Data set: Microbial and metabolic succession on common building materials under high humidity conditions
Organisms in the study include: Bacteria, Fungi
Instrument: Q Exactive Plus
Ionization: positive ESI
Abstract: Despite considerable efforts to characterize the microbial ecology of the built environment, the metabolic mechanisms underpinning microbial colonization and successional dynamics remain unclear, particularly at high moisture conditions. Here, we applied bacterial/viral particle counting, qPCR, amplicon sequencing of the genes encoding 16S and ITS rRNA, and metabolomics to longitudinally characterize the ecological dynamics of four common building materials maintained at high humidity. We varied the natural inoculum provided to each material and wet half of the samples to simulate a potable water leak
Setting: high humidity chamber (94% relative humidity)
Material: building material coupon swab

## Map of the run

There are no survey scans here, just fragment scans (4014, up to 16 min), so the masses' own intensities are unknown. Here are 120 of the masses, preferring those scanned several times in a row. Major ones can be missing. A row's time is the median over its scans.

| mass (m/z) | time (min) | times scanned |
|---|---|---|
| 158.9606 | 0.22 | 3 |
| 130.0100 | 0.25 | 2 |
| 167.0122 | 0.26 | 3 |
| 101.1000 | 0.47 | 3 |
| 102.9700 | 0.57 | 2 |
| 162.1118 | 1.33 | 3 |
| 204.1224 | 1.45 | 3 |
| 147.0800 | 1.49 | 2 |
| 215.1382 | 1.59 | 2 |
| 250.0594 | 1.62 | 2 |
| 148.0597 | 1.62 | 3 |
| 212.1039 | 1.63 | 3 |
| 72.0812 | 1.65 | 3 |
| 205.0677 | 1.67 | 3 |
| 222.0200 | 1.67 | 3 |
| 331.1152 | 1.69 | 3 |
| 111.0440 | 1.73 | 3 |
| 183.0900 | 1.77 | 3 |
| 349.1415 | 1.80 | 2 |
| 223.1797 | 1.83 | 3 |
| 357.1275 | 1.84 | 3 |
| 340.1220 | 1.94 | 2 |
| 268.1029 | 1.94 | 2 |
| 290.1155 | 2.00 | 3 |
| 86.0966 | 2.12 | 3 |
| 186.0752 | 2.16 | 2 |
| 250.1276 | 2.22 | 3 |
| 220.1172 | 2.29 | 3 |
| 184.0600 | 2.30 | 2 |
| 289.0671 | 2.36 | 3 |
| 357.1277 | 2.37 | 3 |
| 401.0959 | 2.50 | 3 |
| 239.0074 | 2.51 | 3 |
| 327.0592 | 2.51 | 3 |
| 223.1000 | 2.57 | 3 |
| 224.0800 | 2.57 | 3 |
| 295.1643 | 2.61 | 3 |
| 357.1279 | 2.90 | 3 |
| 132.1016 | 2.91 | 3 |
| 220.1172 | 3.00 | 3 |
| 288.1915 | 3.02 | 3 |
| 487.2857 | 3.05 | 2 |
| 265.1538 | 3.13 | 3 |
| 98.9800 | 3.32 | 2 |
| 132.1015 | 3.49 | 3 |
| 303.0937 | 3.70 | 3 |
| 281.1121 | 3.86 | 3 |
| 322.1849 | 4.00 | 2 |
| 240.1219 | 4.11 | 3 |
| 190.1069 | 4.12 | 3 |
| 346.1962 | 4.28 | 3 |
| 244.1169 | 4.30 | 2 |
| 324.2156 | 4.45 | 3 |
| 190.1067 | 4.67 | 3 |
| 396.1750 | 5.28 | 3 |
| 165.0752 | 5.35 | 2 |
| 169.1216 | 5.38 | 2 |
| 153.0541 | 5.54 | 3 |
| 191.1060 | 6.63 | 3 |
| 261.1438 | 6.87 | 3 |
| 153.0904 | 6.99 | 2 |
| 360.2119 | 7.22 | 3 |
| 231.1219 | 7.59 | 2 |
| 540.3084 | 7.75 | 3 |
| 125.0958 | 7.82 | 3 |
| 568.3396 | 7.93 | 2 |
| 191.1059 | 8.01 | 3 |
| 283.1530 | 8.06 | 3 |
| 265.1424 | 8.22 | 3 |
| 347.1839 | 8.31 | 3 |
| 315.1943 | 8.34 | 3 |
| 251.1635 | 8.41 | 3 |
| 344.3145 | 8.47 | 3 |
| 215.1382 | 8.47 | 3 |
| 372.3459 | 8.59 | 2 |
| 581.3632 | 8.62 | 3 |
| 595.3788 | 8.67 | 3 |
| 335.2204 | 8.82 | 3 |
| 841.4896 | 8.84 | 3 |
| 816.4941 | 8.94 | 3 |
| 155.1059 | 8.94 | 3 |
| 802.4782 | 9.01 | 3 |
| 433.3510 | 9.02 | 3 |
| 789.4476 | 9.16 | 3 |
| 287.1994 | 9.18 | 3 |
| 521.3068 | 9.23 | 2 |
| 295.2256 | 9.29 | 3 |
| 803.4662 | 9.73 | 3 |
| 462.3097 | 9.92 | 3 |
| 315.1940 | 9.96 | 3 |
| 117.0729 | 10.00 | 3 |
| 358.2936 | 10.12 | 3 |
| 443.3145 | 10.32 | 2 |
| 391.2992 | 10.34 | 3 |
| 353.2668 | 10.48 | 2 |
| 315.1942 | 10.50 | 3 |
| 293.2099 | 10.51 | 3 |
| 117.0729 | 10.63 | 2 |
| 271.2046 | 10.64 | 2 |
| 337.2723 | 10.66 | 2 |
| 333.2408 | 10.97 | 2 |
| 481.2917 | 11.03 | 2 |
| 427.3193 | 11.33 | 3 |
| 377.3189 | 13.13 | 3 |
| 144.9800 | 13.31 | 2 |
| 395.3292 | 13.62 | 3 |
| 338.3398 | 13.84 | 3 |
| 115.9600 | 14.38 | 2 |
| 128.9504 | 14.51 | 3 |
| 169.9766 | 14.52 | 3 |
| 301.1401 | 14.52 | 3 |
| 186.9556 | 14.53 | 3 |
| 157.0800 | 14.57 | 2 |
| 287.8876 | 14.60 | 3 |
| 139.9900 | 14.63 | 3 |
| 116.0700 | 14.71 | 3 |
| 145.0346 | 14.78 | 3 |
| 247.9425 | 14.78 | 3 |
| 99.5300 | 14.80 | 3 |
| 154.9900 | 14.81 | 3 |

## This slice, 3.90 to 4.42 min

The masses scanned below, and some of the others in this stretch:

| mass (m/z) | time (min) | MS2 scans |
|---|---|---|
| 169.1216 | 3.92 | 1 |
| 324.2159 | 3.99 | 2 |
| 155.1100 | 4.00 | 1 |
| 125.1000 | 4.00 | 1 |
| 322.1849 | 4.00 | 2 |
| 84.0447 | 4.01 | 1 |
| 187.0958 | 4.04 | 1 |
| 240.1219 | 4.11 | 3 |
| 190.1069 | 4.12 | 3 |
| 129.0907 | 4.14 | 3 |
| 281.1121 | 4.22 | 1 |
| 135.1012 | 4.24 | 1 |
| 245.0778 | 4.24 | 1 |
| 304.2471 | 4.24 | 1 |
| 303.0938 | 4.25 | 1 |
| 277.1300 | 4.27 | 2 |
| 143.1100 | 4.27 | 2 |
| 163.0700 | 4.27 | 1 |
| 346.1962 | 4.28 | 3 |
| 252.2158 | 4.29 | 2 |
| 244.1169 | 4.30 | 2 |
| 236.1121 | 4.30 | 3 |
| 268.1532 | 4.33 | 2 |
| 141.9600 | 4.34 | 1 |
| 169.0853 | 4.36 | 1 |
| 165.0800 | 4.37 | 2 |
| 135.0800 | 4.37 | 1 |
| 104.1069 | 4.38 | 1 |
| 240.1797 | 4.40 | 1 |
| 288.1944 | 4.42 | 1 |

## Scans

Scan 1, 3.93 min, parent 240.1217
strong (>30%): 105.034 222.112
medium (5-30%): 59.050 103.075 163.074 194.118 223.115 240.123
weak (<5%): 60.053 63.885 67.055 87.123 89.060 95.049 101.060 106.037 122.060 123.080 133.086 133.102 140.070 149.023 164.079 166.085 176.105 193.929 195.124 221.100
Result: The ion is C12H18NO4+.
Annotated peaks:
  59.050 C3H7O+ (C9H11NO3 lost)
  103.075 C5H11O2+ (C7H7NO2 lost)
  105.034 C7H5O+ (C5H13NO3 lost)
  163.074 C10H11O2+ (C2H7NO2 lost)
  166.085 C9H12NO2+ (C3H6O2 lost)
  194.118 C11H16NO2+ (CH2O2 lost)
  222.112 C12H16NO3+ (H2O lost)
  240.123 C12H18NO4+ (precursor)

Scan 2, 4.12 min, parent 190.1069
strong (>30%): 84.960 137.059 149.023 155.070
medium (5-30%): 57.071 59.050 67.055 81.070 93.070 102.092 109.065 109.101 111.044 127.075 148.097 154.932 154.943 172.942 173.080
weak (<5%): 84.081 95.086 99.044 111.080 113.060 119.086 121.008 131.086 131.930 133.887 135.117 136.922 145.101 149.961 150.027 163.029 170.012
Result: C8H16NO4+; most likely C8H12O4 as [M+NH4]+. No structure assigned.
Annotated peaks:
  57.071 C4H9+ (C4H7NO4 lost)
  59.050 C3H7O+ (C5H9NO3 lost)
  67.055 C5H7+ (C3H9NO4 lost)
  81.070 C6H9+ (C2H7NO4 lost)
  93.070 C7H9+
  95.086 C7H11+ (CH5NO4 lost)
  109.065 C7H9O+
  111.044 C6H7O2+
  113.060 C6H9O2+ (C2H7NO2 lost)
  127.075 C7H11O2+ (CH5NO2 lost)
  137.059 C8H9O2+ (2 H2O + NH3 lost)
  155.070 C8H11O3+ (H2O + NH3 lost)
  173.080 C8H13O4+ (NH3 lost)

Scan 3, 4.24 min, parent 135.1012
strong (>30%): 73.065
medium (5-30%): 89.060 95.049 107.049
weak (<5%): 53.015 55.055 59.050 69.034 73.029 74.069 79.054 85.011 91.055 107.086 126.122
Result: [M+H]+ of C6H14O3, probably 2-(2-Ethoxyethoxy)ethanol, CCOCCOCCO. Class: Organooxygen compounds.
Candidates for C6H14O3 [M+H]+, with the chance of each:
  0.80 2-(2-Ethoxyethoxy)ethanol, CCOCCOCCO
  0.20 other
Annotated peaks:
  73.065 C4H9O+ from *CCOCC
  89.060 C4H9O2+ (C2H6O lost)

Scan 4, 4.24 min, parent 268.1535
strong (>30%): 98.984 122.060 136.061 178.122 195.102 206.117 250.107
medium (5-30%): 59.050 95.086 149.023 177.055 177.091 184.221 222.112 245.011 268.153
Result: Tentative composition C14H22NO4+.
Annotated peaks:
  59.050 C3H7O+
  95.086 C7H11+ (C7H11NO4 lost)
  122.060 C7H8NO+ (C7H14O3 lost)
  177.091 C11H13O2+ (C3H9NO2 lost)
  178.122 C11H16NO+ (C3H6O3 lost)
  195.102 C11H15O3+ (C3H7NO lost)
  206.117 C12H16NO2+ (C2H6O2 lost)
  222.112 C12H16NO3+ (C2H6O lost)
  268.153 C14H22NO4+ (precursor)

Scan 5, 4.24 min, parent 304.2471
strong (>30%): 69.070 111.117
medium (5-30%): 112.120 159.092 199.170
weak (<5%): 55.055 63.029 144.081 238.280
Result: [M+NH4]+ of C16H30O4, probably 2,2,4-Trimethyl-1,3-pentadienol diisobutyrate, CC(C)C(=O)OCC(C)(C)C(OC(=O)C(C)C)C(C)C. Class: Carboxylic acids and derivatives.
Candidates for C16H30O4 [M+NH4]+, with the chance of each:
  0.75 2,2,4-Trimethyl-1,3-pentadienol diisobutyrate, CC(C)C(=O)OCC(C)(C)C(OC(=O)C(C)C)C(C)C
  0.25 other
Annotated peaks:
  69.070 C5H9+
  111.117 C8H15+ (C8H19NO4 lost)
  199.170 C12H23O2+ (C4H11NO2 lost)

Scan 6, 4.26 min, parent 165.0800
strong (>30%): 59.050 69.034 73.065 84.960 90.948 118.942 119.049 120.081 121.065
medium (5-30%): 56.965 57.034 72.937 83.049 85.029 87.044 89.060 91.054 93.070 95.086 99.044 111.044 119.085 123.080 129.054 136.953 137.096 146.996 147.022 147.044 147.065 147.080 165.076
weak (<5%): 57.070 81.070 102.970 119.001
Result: By mass alone: 123.080 C8H11O+, 121.065 C8H9O+, 120.081 C8H10N+, 119.085 C9H11+, 111.044 C6H7O2+, 99.044 C5H7O2+, 95.086 C7H11+, 91.054 C7H7+, 89.060 C4H9O2+, 73.065 C4H9O+, 59.050 C3H7O+, 57.034 C3H5O+. Possible markers: 120.081 (phenylalanine immonium), 91.054 (benzyl or tropylium). Formula: undetermined. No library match.

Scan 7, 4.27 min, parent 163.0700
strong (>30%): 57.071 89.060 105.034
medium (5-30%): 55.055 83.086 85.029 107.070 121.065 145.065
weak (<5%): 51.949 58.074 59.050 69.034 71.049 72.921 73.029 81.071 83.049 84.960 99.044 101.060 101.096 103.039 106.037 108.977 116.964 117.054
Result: By mass alone: 107.070 C4H11O3+, 89.060 C4H9O2+, 85.029 C4H5O2+. Possible markers: 89.060 (polyethylene glycol unit). Formula: undetermined. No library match.

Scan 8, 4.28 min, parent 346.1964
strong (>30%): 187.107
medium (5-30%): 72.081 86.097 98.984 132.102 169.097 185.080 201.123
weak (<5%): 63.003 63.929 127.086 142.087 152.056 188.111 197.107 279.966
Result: C15H28N3O6+; most likely C15H27N3O6 as [M+H]+. No structure assigned. Class: Polypeptides.
Candidates for C15H27N3O6 [M+H]+, with the chance of each:
  0.17 Asp-Val-Leu, CC(C)CC(NC(=O)C(NC(=O)C(N)CC(=O)O)C(C)C)C(=O)O
  0.08 Asp-Val-Ile, CCC(C)C(NC(=O)C(NC(=O)C(N)CC(=O)O)C(C)C)C(=O)O
  0.75 other
Annotated peaks:
  72.081 C4H10N+
  86.097 C5H12N+
  132.102 C6H14NO2+
  169.097 C8H13N2O2+ (C7H15NO4 lost)
  185.080 C9H13O4+ (C6H15N3O2 lost)
  187.107 C8H15N2O3+ (C7H13NO3 lost)
  201.123 C9H17N2O3+ (C6H11NO3 lost)

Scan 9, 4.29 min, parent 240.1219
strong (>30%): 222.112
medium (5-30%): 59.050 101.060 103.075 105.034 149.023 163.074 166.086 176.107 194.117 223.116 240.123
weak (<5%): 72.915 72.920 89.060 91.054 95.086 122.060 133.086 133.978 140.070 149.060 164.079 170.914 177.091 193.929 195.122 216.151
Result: The ion is C12H18NO4+.
Annotated peaks:
  59.050 C3H7O+ (C9H11NO3 lost)
  101.060 C5H9O2+ (C7H9NO2 lost)
  103.075 C5H11O2+ (C7H7NO2 lost)
  105.034 C7H5O+ (C5H13NO3 lost)
  163.074 C10H11O2+ (C2H7NO2 lost)
  166.086 C9H12NO2+ (C3H6O2 lost)
  176.107 C11H14NO+ (CH2O2 + H2O lost)
  194.117 C11H16NO2+ (CH2O2 lost)
  222.112 C12H16NO3+ (H2O lost)
  240.123 C12H18NO4+ (precursor)

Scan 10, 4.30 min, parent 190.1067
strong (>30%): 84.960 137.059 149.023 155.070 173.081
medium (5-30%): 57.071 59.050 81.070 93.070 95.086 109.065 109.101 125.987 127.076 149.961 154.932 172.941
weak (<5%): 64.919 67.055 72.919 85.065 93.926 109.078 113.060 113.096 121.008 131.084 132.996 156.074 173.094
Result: C8H16NO4+; most likely C8H12O4 as [M+NH4]+. No structure assigned.
Annotated peaks:
  57.071 C4H9+ (C4H7NO4 lost)
  59.050 C3H7O+ (C5H9NO3 lost)
  67.055 C5H7+ (C3H9NO4 lost)
  81.070 C6H9+ (C2H7NO4 lost)
  85.065 C5H9O+ (C3H7NO3 lost)
  93.070 C7H9+
  95.086 C7H11+ (CH5NO4 lost)
  109.065 C7H9O+
  113.060 C6H9O2+ (C2H7NO2 lost)
  127.076 C7H11O2+ (CH5NO2 lost)
  137.059 C8H9O2+ (2 H2O + NH3 lost)
  155.070 C8H11O3+ (H2O + NH3 lost)
  173.081 C8H13O4+ (NH3 lost)

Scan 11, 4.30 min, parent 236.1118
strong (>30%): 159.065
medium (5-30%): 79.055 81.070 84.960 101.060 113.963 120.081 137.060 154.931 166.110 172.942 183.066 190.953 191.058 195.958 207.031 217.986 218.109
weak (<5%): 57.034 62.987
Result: Tentatively triacetin, CC(=O)OCC(COC(C)=O)OC(C)=O (C9H14O6, [M+NH4]+).
Candidates for C9H14O6 [M+NH4]+, with the chance of each:
  0.56 triacetin, CC(=O)OCC(COC(C)=O)OC(C)=O
  0.07 1,1-diacetyloxypropan-2-yl acetate, CC(=O)OC(C)C(OC(C)=O)OC(C)=O
  0.37 other
Annotated peaks:
  57.034 C3H5O+ (C6H13NO5 lost)
  79.055 C6H7+
  81.070 C6H9+ (C3H9NO6 lost)
  101.060 C5H9O2+ (C4H9NO4 lost)
  137.060 C8H9O2+
  159.065 C7H11O4+ (C2H7NO2 lost)
  183.066 C9H11O4+ (2 H2O + NH3 lost)

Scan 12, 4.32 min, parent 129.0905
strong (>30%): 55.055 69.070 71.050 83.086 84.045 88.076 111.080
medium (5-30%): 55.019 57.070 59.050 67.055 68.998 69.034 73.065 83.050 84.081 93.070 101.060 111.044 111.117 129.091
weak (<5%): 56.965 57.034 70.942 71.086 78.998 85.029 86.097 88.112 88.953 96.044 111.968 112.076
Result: Mass differences fit H2O to 111.080, CH2O2 to 83.086, C2H6O to 83.050, C2H4O2 to 69.070. By mass alone: 111.080 C7H11O+, 101.060 C5H9O2+, 88.076 C4H10NO+, 84.081 C5H10N+, 84.045 C4H6NO+, 83.086 C6H11+, 83.050 C5H7O+, 73.065 C4H9O+, 71.050 C4H7O+, 69.070 C5H9+, 69.034 C4H5O+, 67.055 C5H7+, 59.050 C3H7O+, 57.070 C4H9+. Possible markers: 84.081 (lysine or pipecolate immonium), 84.045 (glutamate or glutamine fragment). Formula: undetermined. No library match.

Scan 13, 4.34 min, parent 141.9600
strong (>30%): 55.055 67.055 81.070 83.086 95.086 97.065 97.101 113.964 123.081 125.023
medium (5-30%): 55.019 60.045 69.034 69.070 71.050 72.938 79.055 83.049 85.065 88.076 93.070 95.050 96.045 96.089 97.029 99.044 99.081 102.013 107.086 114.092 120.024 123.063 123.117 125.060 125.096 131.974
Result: Formula: undetermined. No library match.

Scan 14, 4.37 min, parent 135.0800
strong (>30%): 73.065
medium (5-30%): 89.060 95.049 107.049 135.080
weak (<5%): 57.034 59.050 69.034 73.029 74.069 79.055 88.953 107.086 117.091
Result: The ion is C9H11O+.

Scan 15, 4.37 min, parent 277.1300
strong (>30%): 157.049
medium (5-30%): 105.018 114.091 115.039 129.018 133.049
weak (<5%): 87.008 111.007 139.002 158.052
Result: By mass alone: 115.039 C5H7O3+, 114.091 C6H12NO+, 105.018 C3H5O4+. Formula: undetermined. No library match.

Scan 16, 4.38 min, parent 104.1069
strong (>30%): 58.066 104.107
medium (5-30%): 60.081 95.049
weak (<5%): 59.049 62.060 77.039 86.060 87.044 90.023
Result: [M]+ of C5H14NO; a weak lead is Choline, C[N+](C)(C)CCO or something close to it. Class: Organonitrogen compounds.
Candidates for C5H14NO [M]+, with the chance of each:
  0.45 Choline, C[N+](C)(C)CCO
  0.55 other
Annotated peaks:
  58.066 C3H8N+ (C2H6O lost)
  60.081 C3H10N+ (C2H4O lost)
  104.107 C5H14NO+ (precursor)

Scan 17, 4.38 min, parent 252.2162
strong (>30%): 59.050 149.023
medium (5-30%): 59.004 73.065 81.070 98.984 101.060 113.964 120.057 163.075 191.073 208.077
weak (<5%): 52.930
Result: Tentative composition C12H30NO4+. The call may need more than this one scan. Some main peaks are unassigned, so the spectrum may be mixed.

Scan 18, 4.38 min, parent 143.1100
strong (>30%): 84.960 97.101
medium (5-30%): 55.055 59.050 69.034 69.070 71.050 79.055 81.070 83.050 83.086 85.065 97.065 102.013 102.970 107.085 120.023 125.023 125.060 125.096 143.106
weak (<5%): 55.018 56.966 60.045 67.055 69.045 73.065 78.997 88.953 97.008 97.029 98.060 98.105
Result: Formula: undetermined. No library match.

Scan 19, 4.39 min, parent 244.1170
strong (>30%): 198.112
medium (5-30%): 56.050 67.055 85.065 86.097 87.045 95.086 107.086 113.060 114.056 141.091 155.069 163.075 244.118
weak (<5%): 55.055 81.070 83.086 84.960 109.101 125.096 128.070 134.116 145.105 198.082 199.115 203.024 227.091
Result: The ion is C11H18NO5+.
Annotated peaks:
  55.055 C4H7+ (C7H11NO5 lost)
  56.050 C3H6N+ (C8H12O5 lost)
  67.055 C5H7+ (C6H11NO5 lost)
  83.086 C6H11+ (C5H7NO5 lost)
  85.065 C5H9O+ (C6H9NO4 lost)
  86.097 C5H12N+ (C6H6O5 lost)
  87.045 C4H7O2+ (C7H11NO3 lost)
  95.086 C7H11+ (C4H7NO5 lost)
  107.086 C8H11+ (C3H7NO5 lost)
  109.101 C8H13+ (C3H5NO5 lost)
  113.060 C6H9O2+ (C5H9NO3 lost)
  114.056 C5H8NO2+ (C6H10O3 lost)
  125.096 C8H13O+ (C3H5NO4 lost)
  128.070 C6H10NO2+ (C5H8O3 lost)
  141.091 C8H13O2+ (C3H5NO3 lost)
  163.075 C10H11O2+
  198.112 C10H16NO3+ (CH2O2 lost)
  227.091 C11H15O5+ (NH3 lost)
  244.118 C11H18NO5+ (precursor)

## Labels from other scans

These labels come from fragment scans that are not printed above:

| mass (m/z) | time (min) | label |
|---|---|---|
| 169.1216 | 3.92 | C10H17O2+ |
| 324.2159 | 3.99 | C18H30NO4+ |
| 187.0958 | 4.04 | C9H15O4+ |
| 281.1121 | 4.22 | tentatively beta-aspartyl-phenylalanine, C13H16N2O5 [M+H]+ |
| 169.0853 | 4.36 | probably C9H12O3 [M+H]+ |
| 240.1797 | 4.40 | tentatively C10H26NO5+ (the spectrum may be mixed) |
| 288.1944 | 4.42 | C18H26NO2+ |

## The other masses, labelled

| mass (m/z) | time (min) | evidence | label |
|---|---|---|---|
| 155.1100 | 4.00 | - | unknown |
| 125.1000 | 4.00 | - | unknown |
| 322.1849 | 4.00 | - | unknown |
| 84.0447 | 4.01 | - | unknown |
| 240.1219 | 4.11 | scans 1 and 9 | C12H18NO4+ |
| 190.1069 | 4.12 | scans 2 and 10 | probably C8H12O4 [M+NH4]+ |
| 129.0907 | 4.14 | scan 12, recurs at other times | unknown (perhaps background, or a peak's tail) |
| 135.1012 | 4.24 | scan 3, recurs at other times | likely 2-(2-Ethoxyethoxy)ethanol, C6H14O3 [M+H]+, usually a lab contaminant (perhaps background, or a peak's tail) |
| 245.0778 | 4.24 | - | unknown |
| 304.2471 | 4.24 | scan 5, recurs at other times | likely 2,2,4-Trimethyl-1,3-pentadienol diisobutyrate, C16H30O4 [M+NH4]+, usually a lab contaminant (perhaps background, or a peak's tail) |
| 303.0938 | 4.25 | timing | probably [M+Na]+ of the molecule that gives 281.1121 (tentatively beta-aspartyl-phenylalanine) |
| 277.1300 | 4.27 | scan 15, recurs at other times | unknown (perhaps background, or a peak's tail) |
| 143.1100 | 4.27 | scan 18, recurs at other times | unknown (perhaps background, or a peak's tail) |
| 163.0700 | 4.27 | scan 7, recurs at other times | unknown (perhaps background, or a peak's tail) |
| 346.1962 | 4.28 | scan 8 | probably C15H27N3O6 [M+H]+ |
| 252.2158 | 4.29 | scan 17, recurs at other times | tentatively C12H30NO4+ (the spectrum may be mixed) (perhaps background, or a peak's tail) |
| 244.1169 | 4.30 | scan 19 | C11H18NO5+ |
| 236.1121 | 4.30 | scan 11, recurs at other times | tentatively triacetin, C9H14O6 [M+NH4]+ (perhaps background, or a peak's tail) |
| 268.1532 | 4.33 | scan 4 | tentatively C14H22NO4+ |
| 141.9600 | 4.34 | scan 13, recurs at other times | unknown (perhaps background, or a peak's tail) |
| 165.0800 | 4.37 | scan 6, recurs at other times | unknown (perhaps background, or a peak's tail) |
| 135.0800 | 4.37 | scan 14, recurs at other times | probably C9H11O+ (perhaps background, or a peak's tail) |
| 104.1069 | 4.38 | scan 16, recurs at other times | tentatively Choline or an isomer, C5H14NO [M]+ (perhaps background, or a peak's tail) |

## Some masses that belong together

- At 4.22 min, 2 masses probably come from one molecule, tentatively beta-aspartyl-phenylalanine (C13H16N2O5): 281.1121 [M+H]+ and 303.0938 [M+Na]+.